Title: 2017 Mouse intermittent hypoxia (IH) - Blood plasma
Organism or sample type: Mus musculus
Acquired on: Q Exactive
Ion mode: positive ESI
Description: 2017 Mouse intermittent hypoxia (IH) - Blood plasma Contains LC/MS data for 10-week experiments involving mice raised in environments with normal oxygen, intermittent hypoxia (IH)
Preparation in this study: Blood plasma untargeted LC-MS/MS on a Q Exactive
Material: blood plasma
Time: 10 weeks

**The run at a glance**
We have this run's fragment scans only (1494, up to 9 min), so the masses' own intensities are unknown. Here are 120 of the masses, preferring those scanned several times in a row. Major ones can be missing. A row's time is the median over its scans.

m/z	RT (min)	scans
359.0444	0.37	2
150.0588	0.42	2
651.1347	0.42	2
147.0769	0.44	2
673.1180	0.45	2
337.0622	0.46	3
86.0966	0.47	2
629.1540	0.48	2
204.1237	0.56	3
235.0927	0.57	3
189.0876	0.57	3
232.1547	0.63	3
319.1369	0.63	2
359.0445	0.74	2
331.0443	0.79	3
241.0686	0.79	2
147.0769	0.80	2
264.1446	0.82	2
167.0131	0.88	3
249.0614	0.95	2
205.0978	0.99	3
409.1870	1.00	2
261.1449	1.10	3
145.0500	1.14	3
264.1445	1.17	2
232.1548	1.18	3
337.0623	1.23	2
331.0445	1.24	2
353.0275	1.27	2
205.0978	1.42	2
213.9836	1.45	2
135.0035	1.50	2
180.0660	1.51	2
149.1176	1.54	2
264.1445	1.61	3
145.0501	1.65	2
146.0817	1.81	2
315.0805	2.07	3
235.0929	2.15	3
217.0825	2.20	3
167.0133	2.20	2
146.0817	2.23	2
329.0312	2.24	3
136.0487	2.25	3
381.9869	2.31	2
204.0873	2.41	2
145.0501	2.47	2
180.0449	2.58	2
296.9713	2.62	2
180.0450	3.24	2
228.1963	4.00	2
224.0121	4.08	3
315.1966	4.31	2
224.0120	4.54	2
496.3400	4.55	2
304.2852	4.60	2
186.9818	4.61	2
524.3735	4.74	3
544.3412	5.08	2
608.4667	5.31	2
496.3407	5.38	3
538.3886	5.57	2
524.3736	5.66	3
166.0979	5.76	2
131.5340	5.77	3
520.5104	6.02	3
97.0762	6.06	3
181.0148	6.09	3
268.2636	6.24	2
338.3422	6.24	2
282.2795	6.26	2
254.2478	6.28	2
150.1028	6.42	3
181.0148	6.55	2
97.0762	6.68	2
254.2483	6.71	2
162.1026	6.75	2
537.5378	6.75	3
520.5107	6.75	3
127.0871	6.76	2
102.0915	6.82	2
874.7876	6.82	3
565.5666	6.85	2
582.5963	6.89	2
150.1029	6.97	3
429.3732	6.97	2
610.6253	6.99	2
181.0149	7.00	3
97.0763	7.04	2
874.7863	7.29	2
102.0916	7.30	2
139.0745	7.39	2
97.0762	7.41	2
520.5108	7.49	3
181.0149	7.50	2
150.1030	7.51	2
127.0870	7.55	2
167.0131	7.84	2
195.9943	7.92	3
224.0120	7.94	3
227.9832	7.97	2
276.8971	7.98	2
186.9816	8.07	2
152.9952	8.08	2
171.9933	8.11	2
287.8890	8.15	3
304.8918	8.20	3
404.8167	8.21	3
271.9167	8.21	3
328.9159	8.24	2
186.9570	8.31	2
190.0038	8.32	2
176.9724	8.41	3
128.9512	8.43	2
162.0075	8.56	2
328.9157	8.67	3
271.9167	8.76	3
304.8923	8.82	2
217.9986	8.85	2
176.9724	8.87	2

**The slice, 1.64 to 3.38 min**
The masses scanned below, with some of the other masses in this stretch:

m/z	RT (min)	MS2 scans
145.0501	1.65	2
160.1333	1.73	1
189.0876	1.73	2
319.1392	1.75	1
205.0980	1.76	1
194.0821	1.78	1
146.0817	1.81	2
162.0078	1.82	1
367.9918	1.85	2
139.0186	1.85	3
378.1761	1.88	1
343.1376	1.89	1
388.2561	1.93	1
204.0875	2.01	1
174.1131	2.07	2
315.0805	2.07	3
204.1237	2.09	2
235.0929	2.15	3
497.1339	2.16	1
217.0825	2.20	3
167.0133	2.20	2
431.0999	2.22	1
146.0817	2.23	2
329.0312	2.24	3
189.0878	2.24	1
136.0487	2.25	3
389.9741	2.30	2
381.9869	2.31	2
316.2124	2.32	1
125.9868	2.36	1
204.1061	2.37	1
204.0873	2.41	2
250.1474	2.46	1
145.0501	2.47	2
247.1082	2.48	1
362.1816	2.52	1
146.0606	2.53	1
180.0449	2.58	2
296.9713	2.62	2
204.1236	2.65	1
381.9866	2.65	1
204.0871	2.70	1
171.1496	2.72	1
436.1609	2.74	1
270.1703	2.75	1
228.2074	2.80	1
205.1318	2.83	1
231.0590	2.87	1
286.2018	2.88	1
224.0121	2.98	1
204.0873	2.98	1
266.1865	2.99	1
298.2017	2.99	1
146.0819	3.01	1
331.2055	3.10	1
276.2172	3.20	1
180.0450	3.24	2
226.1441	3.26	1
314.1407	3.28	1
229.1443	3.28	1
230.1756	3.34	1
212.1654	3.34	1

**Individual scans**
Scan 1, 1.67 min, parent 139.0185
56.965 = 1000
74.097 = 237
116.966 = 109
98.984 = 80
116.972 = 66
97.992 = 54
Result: Reads as inorganic or metal-containing ion. (p = 0.80)

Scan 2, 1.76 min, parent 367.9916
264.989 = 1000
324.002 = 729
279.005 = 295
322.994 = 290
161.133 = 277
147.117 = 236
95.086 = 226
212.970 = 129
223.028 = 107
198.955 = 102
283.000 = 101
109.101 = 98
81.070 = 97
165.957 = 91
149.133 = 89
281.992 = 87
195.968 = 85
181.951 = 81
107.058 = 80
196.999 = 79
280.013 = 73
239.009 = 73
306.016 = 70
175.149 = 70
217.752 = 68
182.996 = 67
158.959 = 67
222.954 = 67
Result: Reads as metal adduct ion. A better scan would help confirm this. (p = 0.77)

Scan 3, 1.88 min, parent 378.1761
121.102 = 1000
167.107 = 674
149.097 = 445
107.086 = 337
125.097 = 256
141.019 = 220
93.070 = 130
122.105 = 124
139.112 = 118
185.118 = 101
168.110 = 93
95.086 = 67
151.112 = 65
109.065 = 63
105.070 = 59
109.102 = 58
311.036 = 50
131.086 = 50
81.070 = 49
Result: Likely formula C16H24O9 ([M+NH4]+, ion C16H28NO9+). (p = 0.96).
Annotated peaks: 185.118 C10H17O3+ loss of C6H11NO6; 167.107 C10H15O2+; 151.112 C10H15O+; 149.097 C10H13O+; 141.019 C6H5O4+; 139.112 C9H15O+; 131.086 C10H11+; 125.097 C8H13O+; 121.102 C9H13+; 109.102 C8H13+; 109.065 C7H9O+; 107.086 C8H11+; 105.070 C8H9+; 95.086 C7H11+; 93.070 C7H9+; 81.070 C6H9+

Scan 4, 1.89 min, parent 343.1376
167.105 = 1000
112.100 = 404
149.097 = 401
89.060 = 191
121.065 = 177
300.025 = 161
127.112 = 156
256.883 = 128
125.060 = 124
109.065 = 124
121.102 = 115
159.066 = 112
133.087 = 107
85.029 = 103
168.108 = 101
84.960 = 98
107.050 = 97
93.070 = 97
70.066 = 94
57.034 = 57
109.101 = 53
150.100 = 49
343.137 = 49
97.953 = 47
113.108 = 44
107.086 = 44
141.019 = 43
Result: Mass differences fit C6H8O6 to 167.105. Small ions: 149.097 C10H13O+, 133.087 C6H13O3+, 127.112 C8H15O+, 125.060 C7H9O2+, 121.102 C9H13+, 121.065 C8H9O+, 109.101 C8H13+, 109.065 C7H9O+, 107.050 C7H7O+, 93.070 C7H9+, 89.060 C4H9O2+, 85.029 C4H5O2+, 70.066 C4H8N+, 57.034 C3H5O+.

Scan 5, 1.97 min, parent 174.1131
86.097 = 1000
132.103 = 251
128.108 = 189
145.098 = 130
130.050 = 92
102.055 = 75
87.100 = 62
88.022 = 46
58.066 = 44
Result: Level 3: C8H15NO3 | [M+H]+ | N-acetyl-l-leucine or isomer | CC(=O)NC(CC(C)C)C(=O)O Ambiguous: N-Acetyl-D-allo-isoleucine (CCC(C)C(NC(C)=O)C(=O)O) fits too. Belongs to Organic acids and derivatives > Carboxylic acids and derivatives.
Annotated peaks: 132.103 C6H14NO2+ loss of C2H2O; 128.108 C7H14NO+ loss of CH2O2; 86.097 C5H12N+ loss of C3H4O3

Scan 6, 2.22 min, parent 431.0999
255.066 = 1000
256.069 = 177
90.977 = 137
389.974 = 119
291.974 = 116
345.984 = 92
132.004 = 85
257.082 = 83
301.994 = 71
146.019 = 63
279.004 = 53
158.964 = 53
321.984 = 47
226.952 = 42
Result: Ion formula probably C21H19O10+. (p = 0.73).
Annotated peaks: 257.082 C15H13O4+ loss of C6H6O6; 255.066 C15H11O4+ loss of C6H8O6

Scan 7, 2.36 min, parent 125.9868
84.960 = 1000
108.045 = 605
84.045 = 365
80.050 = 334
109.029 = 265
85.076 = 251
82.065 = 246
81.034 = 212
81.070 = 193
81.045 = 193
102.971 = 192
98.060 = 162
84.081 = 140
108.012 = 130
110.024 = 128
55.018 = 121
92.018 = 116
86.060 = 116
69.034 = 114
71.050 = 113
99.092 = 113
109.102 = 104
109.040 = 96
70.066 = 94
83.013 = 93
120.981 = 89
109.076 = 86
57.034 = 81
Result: No confident match or formula.

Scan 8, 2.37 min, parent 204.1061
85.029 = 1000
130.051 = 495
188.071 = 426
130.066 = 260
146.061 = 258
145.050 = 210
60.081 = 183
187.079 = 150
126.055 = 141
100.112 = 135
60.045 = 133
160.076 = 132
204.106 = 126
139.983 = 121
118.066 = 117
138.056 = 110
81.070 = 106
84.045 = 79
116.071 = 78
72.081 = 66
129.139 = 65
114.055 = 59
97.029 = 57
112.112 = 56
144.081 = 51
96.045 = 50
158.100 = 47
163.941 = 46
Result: Ion formula probably C9H18NO2S+. This spectrum alone may not be enough to confirm it.

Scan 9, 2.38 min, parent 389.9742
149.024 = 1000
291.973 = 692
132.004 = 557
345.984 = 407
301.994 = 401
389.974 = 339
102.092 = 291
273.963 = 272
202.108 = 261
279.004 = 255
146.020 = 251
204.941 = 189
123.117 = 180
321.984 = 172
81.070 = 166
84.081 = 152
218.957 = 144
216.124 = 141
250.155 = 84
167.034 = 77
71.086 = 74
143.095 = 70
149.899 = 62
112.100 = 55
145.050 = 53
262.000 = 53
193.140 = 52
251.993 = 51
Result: Mass differences fit CO2 to 345.984. Small ions: 123.117 C9H15+, 84.081 C5H10N+, 81.070 C6H9+, 71.086 C5H11+.

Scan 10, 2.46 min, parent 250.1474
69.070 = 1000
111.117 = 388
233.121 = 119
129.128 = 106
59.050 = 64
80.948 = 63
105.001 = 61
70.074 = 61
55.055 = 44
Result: Composition C11H24NO3S+; not identified further. (p = 1.00). Class: Carboxylic acids and derivatives.
Annotated peaks: 233.121 C11H21O3S+ loss of NH3; 129.128 C8H17O+ loss of C3H7NO2S; 111.117 C8H15+ loss of C3H9NO3S; 105.001 C3H5O2S+ loss of C8H19NO; 69.070 C5H9+ loss of C6H15NO3S; 59.050 C3H7O+ loss of C8H17NO2S; 55.055 C4H7+ loss of C7H17NO3S

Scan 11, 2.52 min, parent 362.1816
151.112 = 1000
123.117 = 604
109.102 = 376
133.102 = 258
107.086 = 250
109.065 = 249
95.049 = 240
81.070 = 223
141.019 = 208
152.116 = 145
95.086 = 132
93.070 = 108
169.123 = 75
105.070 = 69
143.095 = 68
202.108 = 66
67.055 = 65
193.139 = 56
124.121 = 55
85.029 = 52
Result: Likely formula C16H24O8 ([M+NH4]+, ion C16H28NO8+). (p = 0.97).
Annotated peaks: 202.108 C9H16NO4+ loss of C7H12O4; 169.123 C10H17O2+ loss of C6H11NO6; 151.112 C10H15O+; 141.019 C6H5O4+; 133.102 C10H13+; 123.117 C9H15+; 109.102 C8H13+; 109.065 C7H9O+; 107.086 C8H11+; 105.070 C8H9+; 95.086 C7H11+; 95.049 C6H7O+; 93.070 C7H9+; 85.029 C4H5O2+; 81.070 C6H9+; 67.055 C5H7+

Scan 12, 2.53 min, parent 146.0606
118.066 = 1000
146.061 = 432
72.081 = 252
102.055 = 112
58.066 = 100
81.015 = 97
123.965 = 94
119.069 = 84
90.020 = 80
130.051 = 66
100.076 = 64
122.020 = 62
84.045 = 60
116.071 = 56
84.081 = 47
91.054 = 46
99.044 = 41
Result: Composition C9H8NO+; not identified further. (p = 1.00). Class: Indoles and derivatives.
Annotated peaks: 146.061 precursor; 118.066 C8H8N+ loss of CO; 91.054 C7H7+ loss of C2HNO

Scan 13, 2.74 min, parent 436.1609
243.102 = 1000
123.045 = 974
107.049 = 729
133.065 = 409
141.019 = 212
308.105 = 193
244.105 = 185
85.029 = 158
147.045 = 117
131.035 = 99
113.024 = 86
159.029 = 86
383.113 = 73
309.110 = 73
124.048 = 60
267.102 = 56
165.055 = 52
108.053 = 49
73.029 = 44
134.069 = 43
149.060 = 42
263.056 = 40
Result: Likely formula C21H22O9 ([M+NH4]+, ion C21H26NO9+). (p = 0.99). Class: Isoflavonoids.
Chance of each structure for C21H22O9 [M+NH4]+: Equol 7-O-glucuronide, O=C(O)C1OC(Oc2ccc3c(c2)OCC(c2ccc(O)cc2)C3)C(O)C(O)C1O (27%); Equol 4'-O-glucuronide, O=C(O)C1OC(Oc2ccc(C3COc4cc(O)ccc4C3)cc2)C(O)C(O)C1O (9%); other (64%)
Annotated peaks: 383.113 C21H19O7+ loss of 2 H2O + NH3; 308.105 C19H16O4+•; 267.102 C17H15O3+ loss of C4H11NO6; 263.056 C13H11O6+ loss of C8H15NO3; 243.102 C15H15O3+ loss of C6H11NO6; 165.055 C9H9O3+; 159.029 C6H7O5+; 149.060 C9H9O2+; 147.045 C9H7O2+; 141.019 C6H5O4+; 133.065 C9H9O+; 131.035 C5H7O4+; 123.045 C7H7O2+; 113.024 C5H5O3+; 107.049 C7H7O+; 85.029 C4H5O2+; 73.029 C3H5O2+

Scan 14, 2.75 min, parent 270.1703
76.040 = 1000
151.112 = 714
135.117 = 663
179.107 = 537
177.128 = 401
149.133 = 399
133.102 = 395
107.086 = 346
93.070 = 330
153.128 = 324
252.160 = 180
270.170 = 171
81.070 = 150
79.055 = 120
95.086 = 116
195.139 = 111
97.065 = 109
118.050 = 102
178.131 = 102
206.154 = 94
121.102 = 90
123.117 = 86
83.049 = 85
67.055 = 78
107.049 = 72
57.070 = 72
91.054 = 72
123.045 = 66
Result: Composition C14H24NO4+; not identified further. (p = 1.00). Class: Carboxylic acids and derivatives.
Chance of each structure for C14H23NO4 [M+H]+: CCCCCC1C(=O)CCC1CC(=O)NCC(=O)O (in silico) (13%); other (87%)
Annotated peaks: 270.170 precursor; 252.160 C14H22NO3+ loss of H2O; 206.154 C13H20NO+ loss of CH2O2 + H2O; 195.139 C12H19O2+ loss of C2H5NO2; 179.107 C11H15O2+ loss of C3H9NO2; 177.128 C12H17O+ loss of C2H7NO3; 153.128 C10H17O+ loss of C4H7NO3; 151.112 C10H15O+ loss of C4H9NO3; 149.133 C11H17+ loss of C3H7NO4; 135.117 C10H15+ loss of C4H9NO4; 133.102 C10H13+ loss of C4H11NO4; 123.117 C9H15+ loss of C5H9NO4; 123.045 C7H7O2+ loss of C7H17NO2; 121.102 C9H13+ loss of C5H11NO4; 118.050 C4H8NO3+ loss of C10H16O; 107.086 C8H11+ loss of C6H13NO4; 107.049 C7H7O+ loss of C7H17NO3; 97.065 C6H9O+ loss of C8H15NO3; 95.086 C7H11+ loss of C7H13NO4; 93.070 C7H9+ loss of C7H15NO4; 91.054 C7H7+ loss of C7H17NO4; 83.049 C5H7O+ loss of C9H17NO3; 81.070 C6H9+ loss of C8H15NO4; 79.055 C6H7+ loss of C8H17NO4; 76.040 C2H6NO2+ loss of C12H18O2; 67.055 C5H7+; 57.070 C4H9+

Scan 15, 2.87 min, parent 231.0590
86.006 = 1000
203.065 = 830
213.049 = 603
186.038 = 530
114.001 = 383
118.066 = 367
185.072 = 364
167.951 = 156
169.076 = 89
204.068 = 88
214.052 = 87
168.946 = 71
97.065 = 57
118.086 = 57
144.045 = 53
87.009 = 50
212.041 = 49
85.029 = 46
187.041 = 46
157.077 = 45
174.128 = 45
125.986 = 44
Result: Likely formula C12H10N2OS ([M+H]+, ion C12H11N2OS+). (p = 0.92).
Annotated peaks: 213.049 C12H9N2S+ loss of H2O; 203.065 C11H11N2S+ loss of CO; 186.038 C11H8NS+ loss of CH3NO; 185.072 C11H9N2O+ loss of CH2S; 169.076 C11H9N2+ loss of CH2OS; 157.077 C10H9N2+ loss of C2H2OS; 144.045 C9H6NO+ loss of C3H5NS; 118.066 C8H8N+ loss of C4H3NOS; 114.001 C4H4NOS+ loss of C8H7N; 86.006 C3H4NS+ loss of C9H7NO

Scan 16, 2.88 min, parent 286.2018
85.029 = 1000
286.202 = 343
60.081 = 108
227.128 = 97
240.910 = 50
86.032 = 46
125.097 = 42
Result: Composition C15H28NO4+; not identified further. (p = 1.00). Class: Fatty Acyls.
Annotated peaks: 286.202 precursor; 227.128 C12H19O4+ loss of C3H9N; 125.097 C8H13O+ loss of C7H15NO3; 85.029 C4H5O2+; 60.081 C3H10N+

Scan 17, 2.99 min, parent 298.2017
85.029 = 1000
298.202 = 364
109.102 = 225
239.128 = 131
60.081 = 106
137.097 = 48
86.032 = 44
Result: Lipid: CAR 9:2 (C16H27NO4, [M+H]+). The chain is known only by its carbons and double bonds.
Annotated peaks: 298.202 precursor; 239.128 C13H19O4+ loss of C3H9N; 137.097 C9H13O+ loss of C7H15NO3; 109.102 C8H13+ loss of C8H15NO4; 85.029 C4H5O2+; 60.081 C3H10N+

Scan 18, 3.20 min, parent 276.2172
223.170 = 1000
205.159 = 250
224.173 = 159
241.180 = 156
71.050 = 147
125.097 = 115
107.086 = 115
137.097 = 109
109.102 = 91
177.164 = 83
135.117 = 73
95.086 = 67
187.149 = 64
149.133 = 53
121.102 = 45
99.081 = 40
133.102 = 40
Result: Likely formula C14H26O4 ([M+NH4]+, ion C14H30NO4+). (p = 0.98).
Annotated peaks: 241.180 C14H25O3+ loss of H2O + NH3; 223.170 C14H23O2+ loss of 2 H2O + NH3; 205.159 C14H21O+; 187.149 C14H19+; 177.164 C13H21+; 149.133 C11H17+; 137.097 C9H13O+; 135.117 C10H15+; 133.102 C10H13+; 125.097 C8H13O+; 121.102 C9H13+; 109.102 C8H13+; 107.086 C8H11+; 99.081 C6H11O+ loss of C8H19NO3; 95.086 C7H11+; 71.050 C4H7O+

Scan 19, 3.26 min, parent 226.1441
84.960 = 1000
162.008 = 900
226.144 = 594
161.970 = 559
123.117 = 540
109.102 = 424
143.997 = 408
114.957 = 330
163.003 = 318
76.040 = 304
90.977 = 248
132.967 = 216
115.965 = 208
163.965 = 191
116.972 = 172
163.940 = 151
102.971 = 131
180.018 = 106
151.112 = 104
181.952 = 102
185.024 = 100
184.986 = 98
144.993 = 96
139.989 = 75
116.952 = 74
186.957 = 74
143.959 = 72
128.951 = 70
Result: Ion formula probably C12H20NO3+. This spectrum alone may not be enough to confirm it. Much of the strong signal is not assigned to this ion.

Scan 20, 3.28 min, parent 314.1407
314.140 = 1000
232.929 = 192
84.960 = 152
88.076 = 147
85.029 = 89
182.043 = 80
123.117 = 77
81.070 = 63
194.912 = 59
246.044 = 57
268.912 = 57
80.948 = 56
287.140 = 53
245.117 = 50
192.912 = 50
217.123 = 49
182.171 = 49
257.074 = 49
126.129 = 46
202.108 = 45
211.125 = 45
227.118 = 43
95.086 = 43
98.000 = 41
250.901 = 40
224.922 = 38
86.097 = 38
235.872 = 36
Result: Small ions: 126.129 C8H16N+, 123.117 C9H15+, 95.086 C7H11+, 88.076 C4H10NO+, 86.097 C5H12N+, 85.029 C4H5O2+, 81.070 C6H9+.

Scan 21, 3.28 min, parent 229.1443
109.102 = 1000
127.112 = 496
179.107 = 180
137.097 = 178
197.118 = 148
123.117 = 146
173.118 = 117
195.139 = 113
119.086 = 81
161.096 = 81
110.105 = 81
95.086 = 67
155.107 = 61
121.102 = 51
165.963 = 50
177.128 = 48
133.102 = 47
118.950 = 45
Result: Likely formula C12H20O4 ([M+H]+, ion C12H21O4+). (p = 0.97). Class: Keto acids and derivatives.
Annotated peaks: 197.118 C11H17O3+ loss of CH4O; 179.107 C11H15O2+; 173.118 C9H17O3+ loss of C3H4O; 161.096 C11H13O+; 155.107 C9H15O2+ loss of C3H6O2; 137.097 C9H13O+ loss of C3H8O3; 133.102 C10H13+; 127.112 C8H15O+ loss of C4H6O3; 123.117 C9H15+ loss of C3H6O4; 121.102 C9H13+ loss of C3H8O4; 119.086 C9H11+; 109.102 C8H13+ loss of C4H8O4; 95.086 C7H11+ loss of C5H10O4

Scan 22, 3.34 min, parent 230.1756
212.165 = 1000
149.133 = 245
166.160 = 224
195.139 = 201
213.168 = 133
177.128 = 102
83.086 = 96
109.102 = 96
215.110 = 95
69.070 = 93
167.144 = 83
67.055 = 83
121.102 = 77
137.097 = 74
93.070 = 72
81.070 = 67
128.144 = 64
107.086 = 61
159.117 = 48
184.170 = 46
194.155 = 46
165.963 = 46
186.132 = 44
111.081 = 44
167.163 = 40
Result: Likely formula C12H23NO3 ([M+H]+, ion C12H24NO3+). (p = 0.95). Class: Fatty Acyls.
Chance of each structure for C12H23NO3 [M+H]+: 12-amino-12-oxododecanoic acid, NC(=O)CCCCCCCCCCC(=O)O (in silico) (21%); other (79%)
Annotated peaks: 212.165 C12H22NO2+ loss of H2O; 195.139 C12H19O2+ loss of H2O + NH3; 194.155 C12H20NO+ loss of 2 H2O; 184.170 C11H22NO+ loss of CH2O2; 177.128 C12H17O+ loss of 2 H2O + NH3; 167.144 C11H19O+ loss of CH5NO2; 166.160 C11H20N+ loss of CH2O2 + H2O; 159.117 C12H15+; 149.133 C11H17+; 137.097 C9H13O+; 128.144 C8H18N+ loss of C4H6O3; 121.102 C9H13+; 111.081 C7H11O+ loss of C5H13NO2; 109.102 C8H13+ loss of C4H11NO3; 107.086 C8H11+; 93.070 C7H9+; 83.086 C6H11+ loss of C6H13NO3; 81.070 C6H9+ loss of C6H15NO3; 69.070 C5H9+ loss of C7H15NO3; 67.055 C5H7+ loss of C7H17NO3

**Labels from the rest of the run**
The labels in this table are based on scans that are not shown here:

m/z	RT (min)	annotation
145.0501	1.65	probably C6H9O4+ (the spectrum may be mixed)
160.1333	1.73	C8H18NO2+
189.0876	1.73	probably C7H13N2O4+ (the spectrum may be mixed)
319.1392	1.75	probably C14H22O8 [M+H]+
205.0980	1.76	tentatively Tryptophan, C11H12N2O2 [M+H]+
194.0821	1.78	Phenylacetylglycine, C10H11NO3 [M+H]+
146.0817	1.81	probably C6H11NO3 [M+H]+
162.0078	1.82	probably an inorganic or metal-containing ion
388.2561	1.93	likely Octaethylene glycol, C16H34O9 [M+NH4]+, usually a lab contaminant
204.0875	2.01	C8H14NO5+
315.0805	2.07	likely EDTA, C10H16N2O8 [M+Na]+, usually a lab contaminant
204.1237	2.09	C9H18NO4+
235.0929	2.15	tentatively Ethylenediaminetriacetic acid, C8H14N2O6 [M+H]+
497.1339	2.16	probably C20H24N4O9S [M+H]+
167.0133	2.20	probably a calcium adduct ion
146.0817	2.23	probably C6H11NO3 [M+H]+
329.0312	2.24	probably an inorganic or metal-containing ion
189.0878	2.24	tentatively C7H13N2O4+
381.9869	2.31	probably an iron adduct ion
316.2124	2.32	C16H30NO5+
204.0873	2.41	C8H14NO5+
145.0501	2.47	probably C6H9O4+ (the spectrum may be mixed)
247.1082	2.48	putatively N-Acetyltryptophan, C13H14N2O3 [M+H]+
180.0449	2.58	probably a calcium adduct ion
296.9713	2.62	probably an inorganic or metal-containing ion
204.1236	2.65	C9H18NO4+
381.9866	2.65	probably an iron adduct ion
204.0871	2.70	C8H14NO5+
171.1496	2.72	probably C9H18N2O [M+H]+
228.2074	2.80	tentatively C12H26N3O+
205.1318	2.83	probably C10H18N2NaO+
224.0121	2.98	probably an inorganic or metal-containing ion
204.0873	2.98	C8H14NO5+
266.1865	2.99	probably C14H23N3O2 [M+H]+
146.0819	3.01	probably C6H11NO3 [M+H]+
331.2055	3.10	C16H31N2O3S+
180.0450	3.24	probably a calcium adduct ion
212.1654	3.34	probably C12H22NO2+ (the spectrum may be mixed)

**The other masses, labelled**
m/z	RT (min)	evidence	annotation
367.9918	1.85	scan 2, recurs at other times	probably a metal adduct ion (perhaps background, or a peak's tail)
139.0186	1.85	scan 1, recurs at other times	probably an inorganic or metal-containing ion (perhaps background, or a peak's tail)
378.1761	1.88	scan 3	probably C16H24O9 [M+NH4]+
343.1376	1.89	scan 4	not assigned
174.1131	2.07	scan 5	tentatively N-acetyl-l-leucine or an isomer, C8H15NO3 [M+H]+
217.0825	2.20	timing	probably [M+H-H2O]+ of the molecule that gives 235.0929 (tentatively Ethylenediaminetriacetic acid)
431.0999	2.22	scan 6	tentatively C21H19O10+
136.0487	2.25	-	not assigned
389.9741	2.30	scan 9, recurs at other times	not assigned (perhaps background, or a peak's tail)
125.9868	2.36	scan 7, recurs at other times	not assigned (perhaps background, or a peak's tail)
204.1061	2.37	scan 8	tentatively C9H18NO2S+
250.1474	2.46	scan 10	C11H24NO3S+
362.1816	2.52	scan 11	probably C16H24O8 [M+NH4]+
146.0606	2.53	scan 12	C9H8NO+
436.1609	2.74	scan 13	probably C21H22O9 [M+NH4]+
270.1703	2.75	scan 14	C14H24NO4+
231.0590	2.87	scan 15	probably C12H10N2OS [M+H]+
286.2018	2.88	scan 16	C15H28NO4+
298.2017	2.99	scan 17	CAR 9:2, C16H27NO4 [M+H]+
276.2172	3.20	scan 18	probably C14H26O4 [M+NH4]+
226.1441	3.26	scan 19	tentatively C12H20NO3+ (the spectrum may be mixed)
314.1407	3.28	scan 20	not assigned
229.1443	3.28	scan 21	probably C12H20O4 [M+H]+
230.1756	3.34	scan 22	probably C12H23NO3 [M+H]+

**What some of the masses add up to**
- At 2.15 min, 2 masses probably come from one molecule, tentatively Ethylenediaminetriacetic acid (C8H14N2O6): 235.0929 [M+H]+ and 217.0825 [M+H-H2O]+.